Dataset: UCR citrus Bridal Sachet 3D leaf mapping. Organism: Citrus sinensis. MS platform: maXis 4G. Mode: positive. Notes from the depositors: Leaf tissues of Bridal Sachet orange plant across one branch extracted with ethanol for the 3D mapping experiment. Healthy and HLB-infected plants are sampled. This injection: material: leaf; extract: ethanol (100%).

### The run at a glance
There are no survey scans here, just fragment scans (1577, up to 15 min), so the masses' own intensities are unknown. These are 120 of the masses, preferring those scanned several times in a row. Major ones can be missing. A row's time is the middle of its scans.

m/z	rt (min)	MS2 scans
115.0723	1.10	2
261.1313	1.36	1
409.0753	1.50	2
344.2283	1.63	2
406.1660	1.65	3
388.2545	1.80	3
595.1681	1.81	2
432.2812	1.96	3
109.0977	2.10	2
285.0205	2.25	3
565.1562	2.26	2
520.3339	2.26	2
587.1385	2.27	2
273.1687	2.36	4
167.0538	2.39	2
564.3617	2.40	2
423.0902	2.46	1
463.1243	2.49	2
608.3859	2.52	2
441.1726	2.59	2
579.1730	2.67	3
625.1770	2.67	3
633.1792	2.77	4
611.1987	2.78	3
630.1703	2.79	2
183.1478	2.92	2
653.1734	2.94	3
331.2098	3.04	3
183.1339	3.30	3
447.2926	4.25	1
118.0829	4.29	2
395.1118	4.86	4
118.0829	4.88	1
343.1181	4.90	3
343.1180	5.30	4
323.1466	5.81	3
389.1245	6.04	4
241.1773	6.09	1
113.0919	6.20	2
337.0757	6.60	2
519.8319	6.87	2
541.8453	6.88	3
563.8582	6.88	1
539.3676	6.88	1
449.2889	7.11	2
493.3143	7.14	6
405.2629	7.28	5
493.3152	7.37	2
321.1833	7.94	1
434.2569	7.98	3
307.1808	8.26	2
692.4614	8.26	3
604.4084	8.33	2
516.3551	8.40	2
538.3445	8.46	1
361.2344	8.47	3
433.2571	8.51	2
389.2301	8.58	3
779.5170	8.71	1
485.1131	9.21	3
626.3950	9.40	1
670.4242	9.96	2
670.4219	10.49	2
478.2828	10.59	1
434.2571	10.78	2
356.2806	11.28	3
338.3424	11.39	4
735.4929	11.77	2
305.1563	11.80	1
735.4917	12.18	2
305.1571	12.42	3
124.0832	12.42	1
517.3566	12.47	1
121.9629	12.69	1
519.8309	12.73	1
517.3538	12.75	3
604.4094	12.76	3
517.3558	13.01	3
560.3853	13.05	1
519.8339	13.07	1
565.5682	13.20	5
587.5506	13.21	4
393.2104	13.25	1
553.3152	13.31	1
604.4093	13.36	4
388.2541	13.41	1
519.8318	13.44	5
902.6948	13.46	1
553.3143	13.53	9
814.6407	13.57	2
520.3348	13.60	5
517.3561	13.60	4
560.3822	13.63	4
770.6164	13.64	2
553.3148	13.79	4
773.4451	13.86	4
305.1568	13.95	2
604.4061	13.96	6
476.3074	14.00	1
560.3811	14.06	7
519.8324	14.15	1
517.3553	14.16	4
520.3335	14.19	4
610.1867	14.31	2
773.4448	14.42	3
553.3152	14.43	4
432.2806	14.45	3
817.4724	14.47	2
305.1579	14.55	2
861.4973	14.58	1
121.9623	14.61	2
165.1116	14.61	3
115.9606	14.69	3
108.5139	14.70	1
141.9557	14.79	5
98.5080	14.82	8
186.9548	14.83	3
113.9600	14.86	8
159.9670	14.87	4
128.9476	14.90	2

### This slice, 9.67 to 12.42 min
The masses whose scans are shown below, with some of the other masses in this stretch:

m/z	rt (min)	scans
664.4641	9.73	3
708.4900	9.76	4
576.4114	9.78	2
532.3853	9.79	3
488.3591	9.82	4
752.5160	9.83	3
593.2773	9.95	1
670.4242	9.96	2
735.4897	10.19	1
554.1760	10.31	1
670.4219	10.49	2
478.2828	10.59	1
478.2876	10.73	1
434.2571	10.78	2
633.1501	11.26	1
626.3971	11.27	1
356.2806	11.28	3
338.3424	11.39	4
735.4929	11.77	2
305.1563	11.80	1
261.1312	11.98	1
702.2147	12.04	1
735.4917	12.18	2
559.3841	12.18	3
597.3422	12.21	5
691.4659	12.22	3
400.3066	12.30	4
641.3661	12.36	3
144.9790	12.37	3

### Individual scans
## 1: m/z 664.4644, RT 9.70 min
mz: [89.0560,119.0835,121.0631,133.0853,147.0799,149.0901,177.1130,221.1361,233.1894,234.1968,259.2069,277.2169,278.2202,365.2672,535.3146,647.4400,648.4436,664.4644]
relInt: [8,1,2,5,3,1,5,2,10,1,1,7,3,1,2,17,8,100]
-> [M+NH4]+ of C34H62O11; best candidate, uncertain: Oxtoxynol-10, CC(C)(C)CC(C)(C)c1ccc(OCCOCCOCCOCCOCCOCCOCCOCCOCCOCCO)cc1. Confidence 0.58. Likely class: Benzene and substituted derivatives.
Peak formulas, by exact mass: 119.0835: C9H11+ | 147.0799: C10H11O+ | 221.1361: C10H21O5+ | 259.2069: C18H27O+ | 277.2169: C18H29O2+ | 365.2672: C22H37O4+ | 647.4400: C34H63O11+ (loss of NH3) | 664.4644: C34H66NO11+ (precursor)
Chance of each structure for C34H62O11 [M+NH4]+: Oxtoxynol-10, CC(C)(C)CC(C)(C)c1ccc(OCCOCCOCCOCCOCCOCCOCCOCCOCCOCCO)cc1 (0.58) | CCCCCCCCc1ccc(OCCOCCOCCOCCOCCOCCOCCOCCOCCOCCO)cc1 (0.10) | CCCCCC(C)(C)c1ccc(OCCOCCOCCOCCOCCOCCOCCOCCOCCOCCO)cc1 (0.04) | none of these (0.28)

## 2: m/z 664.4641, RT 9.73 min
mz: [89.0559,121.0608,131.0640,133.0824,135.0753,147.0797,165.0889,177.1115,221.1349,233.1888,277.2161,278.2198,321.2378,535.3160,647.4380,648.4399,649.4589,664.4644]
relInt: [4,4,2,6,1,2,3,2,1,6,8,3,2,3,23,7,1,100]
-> [M+NH4]+ of C34H62O11; best candidate, uncertain: Oxtoxynol-10, CC(C)(C)CC(C)(C)c1ccc(OCCOCCOCCOCCOCCOCCOCCOCCOCCOCCO)cc1. Confidence 0.58. Likely class: Benzene and substituted derivatives.
Peak formulas, by exact mass: 147.0797: C10H11O+ | 165.0889: C10H13O2+ | 277.2161: C18H29O2+ | 647.4380: C34H63O11+ (loss of NH3) | 664.4644: C34H66NO11+ (precursor)
Chance of each structure for C34H62O11 [M+NH4]+: Oxtoxynol-10, CC(C)(C)CC(C)(C)c1ccc(OCCOCCOCCOCCOCCOCCOCCOCCOCCOCCO)cc1 (0.58) | CCCCCCCCc1ccc(OCCOCCOCCOCCOCCOCCOCCOCCOCCOCCO)cc1 (0.10) | CCCCCC(C)(C)c1ccc(OCCOCCOCCOCCOCCOCCOCCOCCOCCOCCO)cc1 (0.04) | none of these (0.28)

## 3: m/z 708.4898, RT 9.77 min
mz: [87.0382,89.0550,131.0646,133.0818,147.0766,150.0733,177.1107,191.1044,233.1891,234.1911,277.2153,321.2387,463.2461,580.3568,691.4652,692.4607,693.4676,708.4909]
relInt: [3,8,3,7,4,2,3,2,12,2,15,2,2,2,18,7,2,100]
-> Ion formula C36H70NO12+; adduct and structure open. A better scan would help confirm this. Confidence 0.97.
Peak formulas, by exact mass: 191.1044: C12H15O2+ | 277.2153: C18H29O2+ | 321.2387: C20H33O3+ | 691.4652: C36H67O12+ (loss of NH3) | 692.4607: C35H66NO12+ (loss of CH4) | 708.4909: C36H70NO12+ (precursor)

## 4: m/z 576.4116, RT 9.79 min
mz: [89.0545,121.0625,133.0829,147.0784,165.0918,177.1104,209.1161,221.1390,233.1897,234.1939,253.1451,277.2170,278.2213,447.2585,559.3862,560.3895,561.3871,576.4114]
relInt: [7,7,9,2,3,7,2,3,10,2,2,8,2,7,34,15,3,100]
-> Likely Anapoe-X-114, CC(C)(C)CC(C)(C)c1ccc(OCCOCCOCCOCCOCCOCCOCCOCCO)cc1 (C30H54O9, [M+NH4]+). Confidence 0.74.
Peak formulas, by exact mass: 147.0784: C10H11O+ | 165.0918: C10H13O2+ | 209.1161: C12H17O3+ | 221.1390: C10H21O5+ from *CCOCCOCCOCCOCCO | 277.2170: C18H29O2+ from *CCOCCOc1ccc(C(C)(C)CC(C)(C)C)cc1 | 447.2585: C22H39O9+ from *c1ccc(OCCOCCOCCOCCOCCOCCOCCOCCO)cc1 | 559.3862: C30H55O9+ (loss of NH3) | 576.4114: C30H58NO9+ (precursor)
Chance of each structure for C30H54O9 [M+NH4]+: Anapoe-X-114, CC(C)(C)CC(C)(C)c1ccc(OCCOCCOCCOCCOCCOCCOCCOCCO)cc1 (0.74) | CCCCCCCCc1ccc(OCCOCCOCCOCCOCCOCCOCCOCCO)cc1 (0.04) | none of these (0.22)

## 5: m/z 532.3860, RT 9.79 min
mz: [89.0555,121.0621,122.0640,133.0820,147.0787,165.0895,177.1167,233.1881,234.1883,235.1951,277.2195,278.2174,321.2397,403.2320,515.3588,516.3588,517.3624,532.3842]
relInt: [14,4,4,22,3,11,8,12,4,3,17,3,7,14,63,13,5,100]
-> Likely CC(C)(C)CC(C)(C)c1ccc(OCCOCCOCCOCCOCCOCCOCCO)cc1 (C28H50O8, [M+NH4]+). Confidence 0.75.
Peak formulas, by exact mass: 147.0787: C10H11O+ | 165.0895: C10H13O2+ | 403.2320: C20H35O8+ from *c1ccc(OCCOCCOCCOCCOCCOCCOCCO)cc1 | 515.3588: C28H51O8+ (loss of NH3) | 532.3842: C28H54NO8+ (precursor)
Chance of each structure for C28H50O8 [M+NH4]+: CC(C)(C)CC(C)(C)c1ccc(OCCOCCOCCOCCOCCOCCOCCO)cc1 (0.75) | CCCCCC(C)(C)c1ccc(OCCOCCOCCOCCOCCOCCOCCO)cc1 (0.04) | none of these (0.21)

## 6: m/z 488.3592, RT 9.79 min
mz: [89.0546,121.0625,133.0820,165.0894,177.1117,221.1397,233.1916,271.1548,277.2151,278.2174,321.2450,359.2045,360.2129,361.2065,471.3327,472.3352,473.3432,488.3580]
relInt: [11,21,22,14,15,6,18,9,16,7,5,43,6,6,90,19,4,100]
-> Likely CC(C)(C)CC(C)(C)c1ccc(OCCOCCOCCOCCOCCOCCO)cc1 (C26H46O7, [M+NH4]+). Confidence 0.73. Likely class: Benzene and substituted derivatives. A better scan would help confirm this.
Peak formulas, by exact mass: 165.0894: C10H13O2+ | 271.1548: C14H23O5+ | 359.2045: C18H31O7+ from *c1ccc(OCCOCCOCCOCCOCCOCCO)cc1 | 471.3327: C26H47O7+ (loss of NH3) | 488.3580: C26H50NO7+ (precursor)
Chance of each structure for C26H46O7 [M+NH4]+: CC(C)(C)CC(C)(C)c1ccc(OCCOCCOCCOCCOCCOCCO)cc1 (0.73) | none of these (0.27)

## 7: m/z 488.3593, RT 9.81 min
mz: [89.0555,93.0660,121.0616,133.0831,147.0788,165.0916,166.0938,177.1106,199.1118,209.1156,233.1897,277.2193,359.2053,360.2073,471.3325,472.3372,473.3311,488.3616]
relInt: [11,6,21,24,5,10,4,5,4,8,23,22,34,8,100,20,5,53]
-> Likely CC(C)(C)CC(C)(C)c1ccc(OCCOCCOCCOCCOCCOCCO)cc1 (C26H46O7, [M+NH4]+). Confidence 0.76. Likely class: Benzene and substituted derivatives.
Peak formulas, by exact mass: 147.0788: C10H11O+ | 165.0916: C10H13O2+ | 199.1118: C14H15O+ | 209.1156: C12H17O3+ | 359.2053: C18H31O7+ from *c1ccc(OCCOCCOCCOCCOCCOCCO)cc1 | 471.3325: C26H47O7+ (loss of NH3) | 488.3616: C26H50NO7+ (precursor)
Chance of each structure for C26H46O7 [M+NH4]+: CC(C)(C)CC(C)(C)c1ccc(OCCOCCOCCOCCOCCOCCO)cc1 (0.76) | none of these (0.24)

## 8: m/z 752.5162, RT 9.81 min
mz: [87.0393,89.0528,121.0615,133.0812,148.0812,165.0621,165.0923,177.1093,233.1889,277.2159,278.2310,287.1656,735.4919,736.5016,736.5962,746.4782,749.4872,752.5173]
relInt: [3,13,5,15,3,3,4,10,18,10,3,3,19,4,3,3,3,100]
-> Ion formula probably C38H74NO13+. A better scan would help confirm this.

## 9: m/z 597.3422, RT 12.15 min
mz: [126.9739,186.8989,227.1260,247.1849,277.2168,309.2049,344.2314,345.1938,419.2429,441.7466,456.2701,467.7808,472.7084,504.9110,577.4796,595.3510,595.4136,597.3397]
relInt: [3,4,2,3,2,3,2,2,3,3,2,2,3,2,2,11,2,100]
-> Ion formula probably C30H54KO9+. Another ion of the same compound would help confirm this.

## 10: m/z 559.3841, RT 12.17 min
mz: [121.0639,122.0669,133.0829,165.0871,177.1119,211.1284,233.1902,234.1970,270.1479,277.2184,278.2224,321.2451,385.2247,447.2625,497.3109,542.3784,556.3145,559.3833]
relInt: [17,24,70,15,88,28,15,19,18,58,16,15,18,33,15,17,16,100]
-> Ion formula probably C30H55O9+. A better scan would help confirm this.

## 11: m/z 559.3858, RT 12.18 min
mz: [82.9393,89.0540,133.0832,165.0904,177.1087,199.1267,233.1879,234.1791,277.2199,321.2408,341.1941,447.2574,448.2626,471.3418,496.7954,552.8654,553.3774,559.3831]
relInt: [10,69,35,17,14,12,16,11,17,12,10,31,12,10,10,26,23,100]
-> Ion formula probably C30H55O9+. A better scan would help confirm this. Some main peaks are unassigned, so the spectrum may be mixed.

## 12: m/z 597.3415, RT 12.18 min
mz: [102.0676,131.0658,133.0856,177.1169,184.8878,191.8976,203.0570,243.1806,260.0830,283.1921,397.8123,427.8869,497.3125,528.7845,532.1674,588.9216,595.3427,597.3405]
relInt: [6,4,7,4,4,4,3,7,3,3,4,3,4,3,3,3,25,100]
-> Ion formula C30H54KO9+; adduct and structure open. Another ion of the same compound would help confirm this.

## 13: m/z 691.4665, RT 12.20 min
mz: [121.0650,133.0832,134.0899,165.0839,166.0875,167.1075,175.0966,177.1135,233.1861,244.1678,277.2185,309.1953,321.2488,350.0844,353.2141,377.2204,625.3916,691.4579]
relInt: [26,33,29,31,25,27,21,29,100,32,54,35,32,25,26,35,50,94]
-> Ion formula probably C36H67O12+. A better scan would help confirm this. Some main peaks are unassigned, so the spectrum may be mixed.

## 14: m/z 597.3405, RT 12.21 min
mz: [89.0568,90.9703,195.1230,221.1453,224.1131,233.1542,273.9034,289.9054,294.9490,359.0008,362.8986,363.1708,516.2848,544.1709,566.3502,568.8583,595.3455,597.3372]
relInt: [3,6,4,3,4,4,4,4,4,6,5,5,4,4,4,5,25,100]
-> Ion formula C30H54KO9+; adduct and structure open. Another ion of the same compound would help confirm this.

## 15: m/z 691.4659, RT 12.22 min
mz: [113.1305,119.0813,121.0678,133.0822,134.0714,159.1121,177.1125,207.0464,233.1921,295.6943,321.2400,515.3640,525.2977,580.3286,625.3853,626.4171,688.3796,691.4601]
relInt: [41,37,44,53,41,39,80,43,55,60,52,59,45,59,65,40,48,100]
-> Ion formula probably C36H67O12+. A better scan would help confirm this. Some main peaks are unassigned, so the spectrum may be mixed.

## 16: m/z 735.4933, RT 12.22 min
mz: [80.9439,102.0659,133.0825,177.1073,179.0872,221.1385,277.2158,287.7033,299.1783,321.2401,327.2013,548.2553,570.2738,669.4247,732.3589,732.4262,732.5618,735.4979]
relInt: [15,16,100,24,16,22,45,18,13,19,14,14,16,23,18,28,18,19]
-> Ion formula probably C38H71O13+. A better scan would help confirm this. Some main peaks are unassigned, so the spectrum may be mixed.

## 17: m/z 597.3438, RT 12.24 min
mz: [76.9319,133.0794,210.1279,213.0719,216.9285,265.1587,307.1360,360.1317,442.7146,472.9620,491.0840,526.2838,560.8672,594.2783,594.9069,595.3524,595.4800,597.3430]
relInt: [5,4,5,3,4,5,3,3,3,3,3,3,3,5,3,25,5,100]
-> Ion formula probably C30H54KO9+. Another ion of the same compound would help confirm this.

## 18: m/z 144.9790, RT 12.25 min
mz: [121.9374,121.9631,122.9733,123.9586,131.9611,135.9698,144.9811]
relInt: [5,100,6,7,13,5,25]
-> Reads as inorganic or metal-containing ion. A better scan would help confirm this. Confidence 0.77.

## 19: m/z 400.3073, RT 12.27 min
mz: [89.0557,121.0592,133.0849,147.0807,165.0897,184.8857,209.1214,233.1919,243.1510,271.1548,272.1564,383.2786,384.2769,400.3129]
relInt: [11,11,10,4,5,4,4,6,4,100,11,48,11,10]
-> Ion formula C22H42NO5+; adduct and structure open. A better scan would help confirm this. Confidence 0.95.
Peak formulas, by exact mass: 147.0807: C10H11O+ | 165.0897: C10H13O2+ | 271.1548: C14H23O5+ | 383.2786: C22H39O5+ (loss of NH3)

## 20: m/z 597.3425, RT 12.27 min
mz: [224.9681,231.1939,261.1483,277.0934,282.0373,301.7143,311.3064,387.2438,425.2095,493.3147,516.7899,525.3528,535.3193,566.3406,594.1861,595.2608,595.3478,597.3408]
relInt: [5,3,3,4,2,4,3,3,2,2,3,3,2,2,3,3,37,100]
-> Ion formula C30H54KO9+; adduct and structure open. Another ion of the same compound would help confirm this.

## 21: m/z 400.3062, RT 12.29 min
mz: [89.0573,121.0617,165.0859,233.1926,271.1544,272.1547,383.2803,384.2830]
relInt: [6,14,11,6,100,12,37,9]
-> [M+NH4]+ of C22H38O5; best candidate, uncertain: Triton X-45(n=4), CC(C)(C)CC(C)(C)c1ccc(OCCOCCOCCOCCO)cc1. Confidence 0.52. Likely class: Benzene and substituted derivatives. A better scan would help confirm this.
Peak formulas, by exact mass: 271.1544: C14H23O5+ | 383.2803: C22H39O5+ (loss of NH3)
Chance of each structure for C22H38O5 [M+NH4]+: Triton X-45(n=4), CC(C)(C)CC(C)(C)c1ccc(OCCOCCOCCOCCO)cc1 (0.52) | none of these (0.48)

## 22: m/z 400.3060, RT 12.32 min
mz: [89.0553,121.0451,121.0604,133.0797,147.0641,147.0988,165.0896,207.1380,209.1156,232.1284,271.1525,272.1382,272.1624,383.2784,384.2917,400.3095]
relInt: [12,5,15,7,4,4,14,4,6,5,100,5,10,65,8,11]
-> [M+NH4]+ of C22H38O5; best candidate, uncertain: Triton X-45(n=4), CC(C)(C)CC(C)(C)c1ccc(OCCOCCOCCOCCO)cc1. Confidence 0.65. Likely class: Benzene and substituted derivatives.
Peak formulas, by exact mass: 147.0641: C6H11O4+ | 165.0896: C10H13O2+ | 207.1380: C13H19O2+ | 209.1156: C12H17O3+ | 271.1525: C14H23O5+ | 383.2784: C22H39O5+ (loss of NH3)
Chance of each structure for C22H38O5 [M+NH4]+: Triton X-45(n=4), CC(C)(C)CC(C)(C)c1ccc(OCCOCCOCCOCCO)cc1 (0.65) | CCCCCC(C)(C)c1ccc(OCCOCCOCCOCCO)cc1 (0.03) | none of these (0.32)

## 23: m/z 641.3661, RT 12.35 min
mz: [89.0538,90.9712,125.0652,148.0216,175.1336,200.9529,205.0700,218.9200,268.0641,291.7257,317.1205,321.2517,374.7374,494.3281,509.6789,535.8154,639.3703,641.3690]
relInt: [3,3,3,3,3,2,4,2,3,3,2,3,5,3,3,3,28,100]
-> Ion formula C32H58KO10+; adduct and structure open. Another ion of the same compound would help confirm this.

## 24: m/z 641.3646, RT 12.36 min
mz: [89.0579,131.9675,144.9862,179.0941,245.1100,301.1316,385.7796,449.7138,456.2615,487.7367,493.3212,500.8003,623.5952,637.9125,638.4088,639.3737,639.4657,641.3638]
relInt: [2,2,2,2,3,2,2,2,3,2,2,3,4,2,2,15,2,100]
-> Ion formula C32H58KO10+; adduct and structure open. Another ion of the same compound would help confirm this.

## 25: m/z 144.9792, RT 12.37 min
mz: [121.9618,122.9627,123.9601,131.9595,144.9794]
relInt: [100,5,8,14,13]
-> Reads as inorganic or metal-containing ion. A better scan would help confirm this. Confidence 0.77.

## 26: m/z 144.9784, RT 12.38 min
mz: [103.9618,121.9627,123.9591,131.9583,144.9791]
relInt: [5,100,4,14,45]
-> Reads as inorganic or metal-containing ion. Confidence 0.80.

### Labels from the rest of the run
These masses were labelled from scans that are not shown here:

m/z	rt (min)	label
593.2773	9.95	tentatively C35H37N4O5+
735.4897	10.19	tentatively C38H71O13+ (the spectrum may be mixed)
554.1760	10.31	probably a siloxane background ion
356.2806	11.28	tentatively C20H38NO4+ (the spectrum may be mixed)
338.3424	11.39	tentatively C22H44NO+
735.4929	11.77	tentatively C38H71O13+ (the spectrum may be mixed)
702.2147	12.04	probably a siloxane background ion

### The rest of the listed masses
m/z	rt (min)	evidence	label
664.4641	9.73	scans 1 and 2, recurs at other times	tentatively Oxtoxynol-10, C34H62O11 [M+NH4]+, usually a lab contaminant (perhaps background, or a peak's tail)
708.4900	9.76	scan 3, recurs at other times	probably C36H70NO12+ (perhaps background, or a peak's tail)
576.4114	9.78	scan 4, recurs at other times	likely Anapoe-X-114, C30H54O9 [M+NH4]+, usually a lab contaminant (perhaps background, or a peak's tail)
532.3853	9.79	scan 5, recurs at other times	likely CC(C)(C)CC(C)(C)c1ccc(OCCOCCOCCOCCOCCOCCOCCO)cc1, C28H50O8 [M+NH4]+, usually a lab contaminant (perhaps background, or a peak's tail)
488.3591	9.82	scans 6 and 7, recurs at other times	likely CC(C)(C)CC(C)(C)c1ccc(OCCOCCOCCOCCOCCOCCO)cc1, C26H46O7 [M+NH4]+, usually a lab contaminant (perhaps background, or a peak's tail)
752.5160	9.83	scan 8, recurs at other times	tentatively C38H74NO13+ (perhaps background, or a peak's tail)
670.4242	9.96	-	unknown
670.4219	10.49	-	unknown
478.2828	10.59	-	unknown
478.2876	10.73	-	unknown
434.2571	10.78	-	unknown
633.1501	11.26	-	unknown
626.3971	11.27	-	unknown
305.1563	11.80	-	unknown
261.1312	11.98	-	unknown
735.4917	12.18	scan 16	tentatively C38H71O13+ (the spectrum may be mixed)
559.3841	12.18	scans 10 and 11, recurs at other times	tentatively C30H55O9+ (perhaps background, or a peak's tail)
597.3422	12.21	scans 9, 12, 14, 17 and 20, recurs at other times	tentatively C30H54KO9+ (perhaps background, or a peak's tail)
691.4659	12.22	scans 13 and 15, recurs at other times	tentatively C36H67O12+ (the spectrum may be mixed) (perhaps background, or a peak's tail)
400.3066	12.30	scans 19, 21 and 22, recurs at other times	tentatively Triton X-45(n=4), C22H38O5 [M+NH4]+, usually a lab contaminant (perhaps background, or a peak's tail)
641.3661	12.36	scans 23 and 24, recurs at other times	probably C32H58KO10+ (perhaps background, or a peak's tail)
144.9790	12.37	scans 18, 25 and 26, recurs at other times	probably an inorganic or metal-containing ion (perhaps background, or a peak's tail)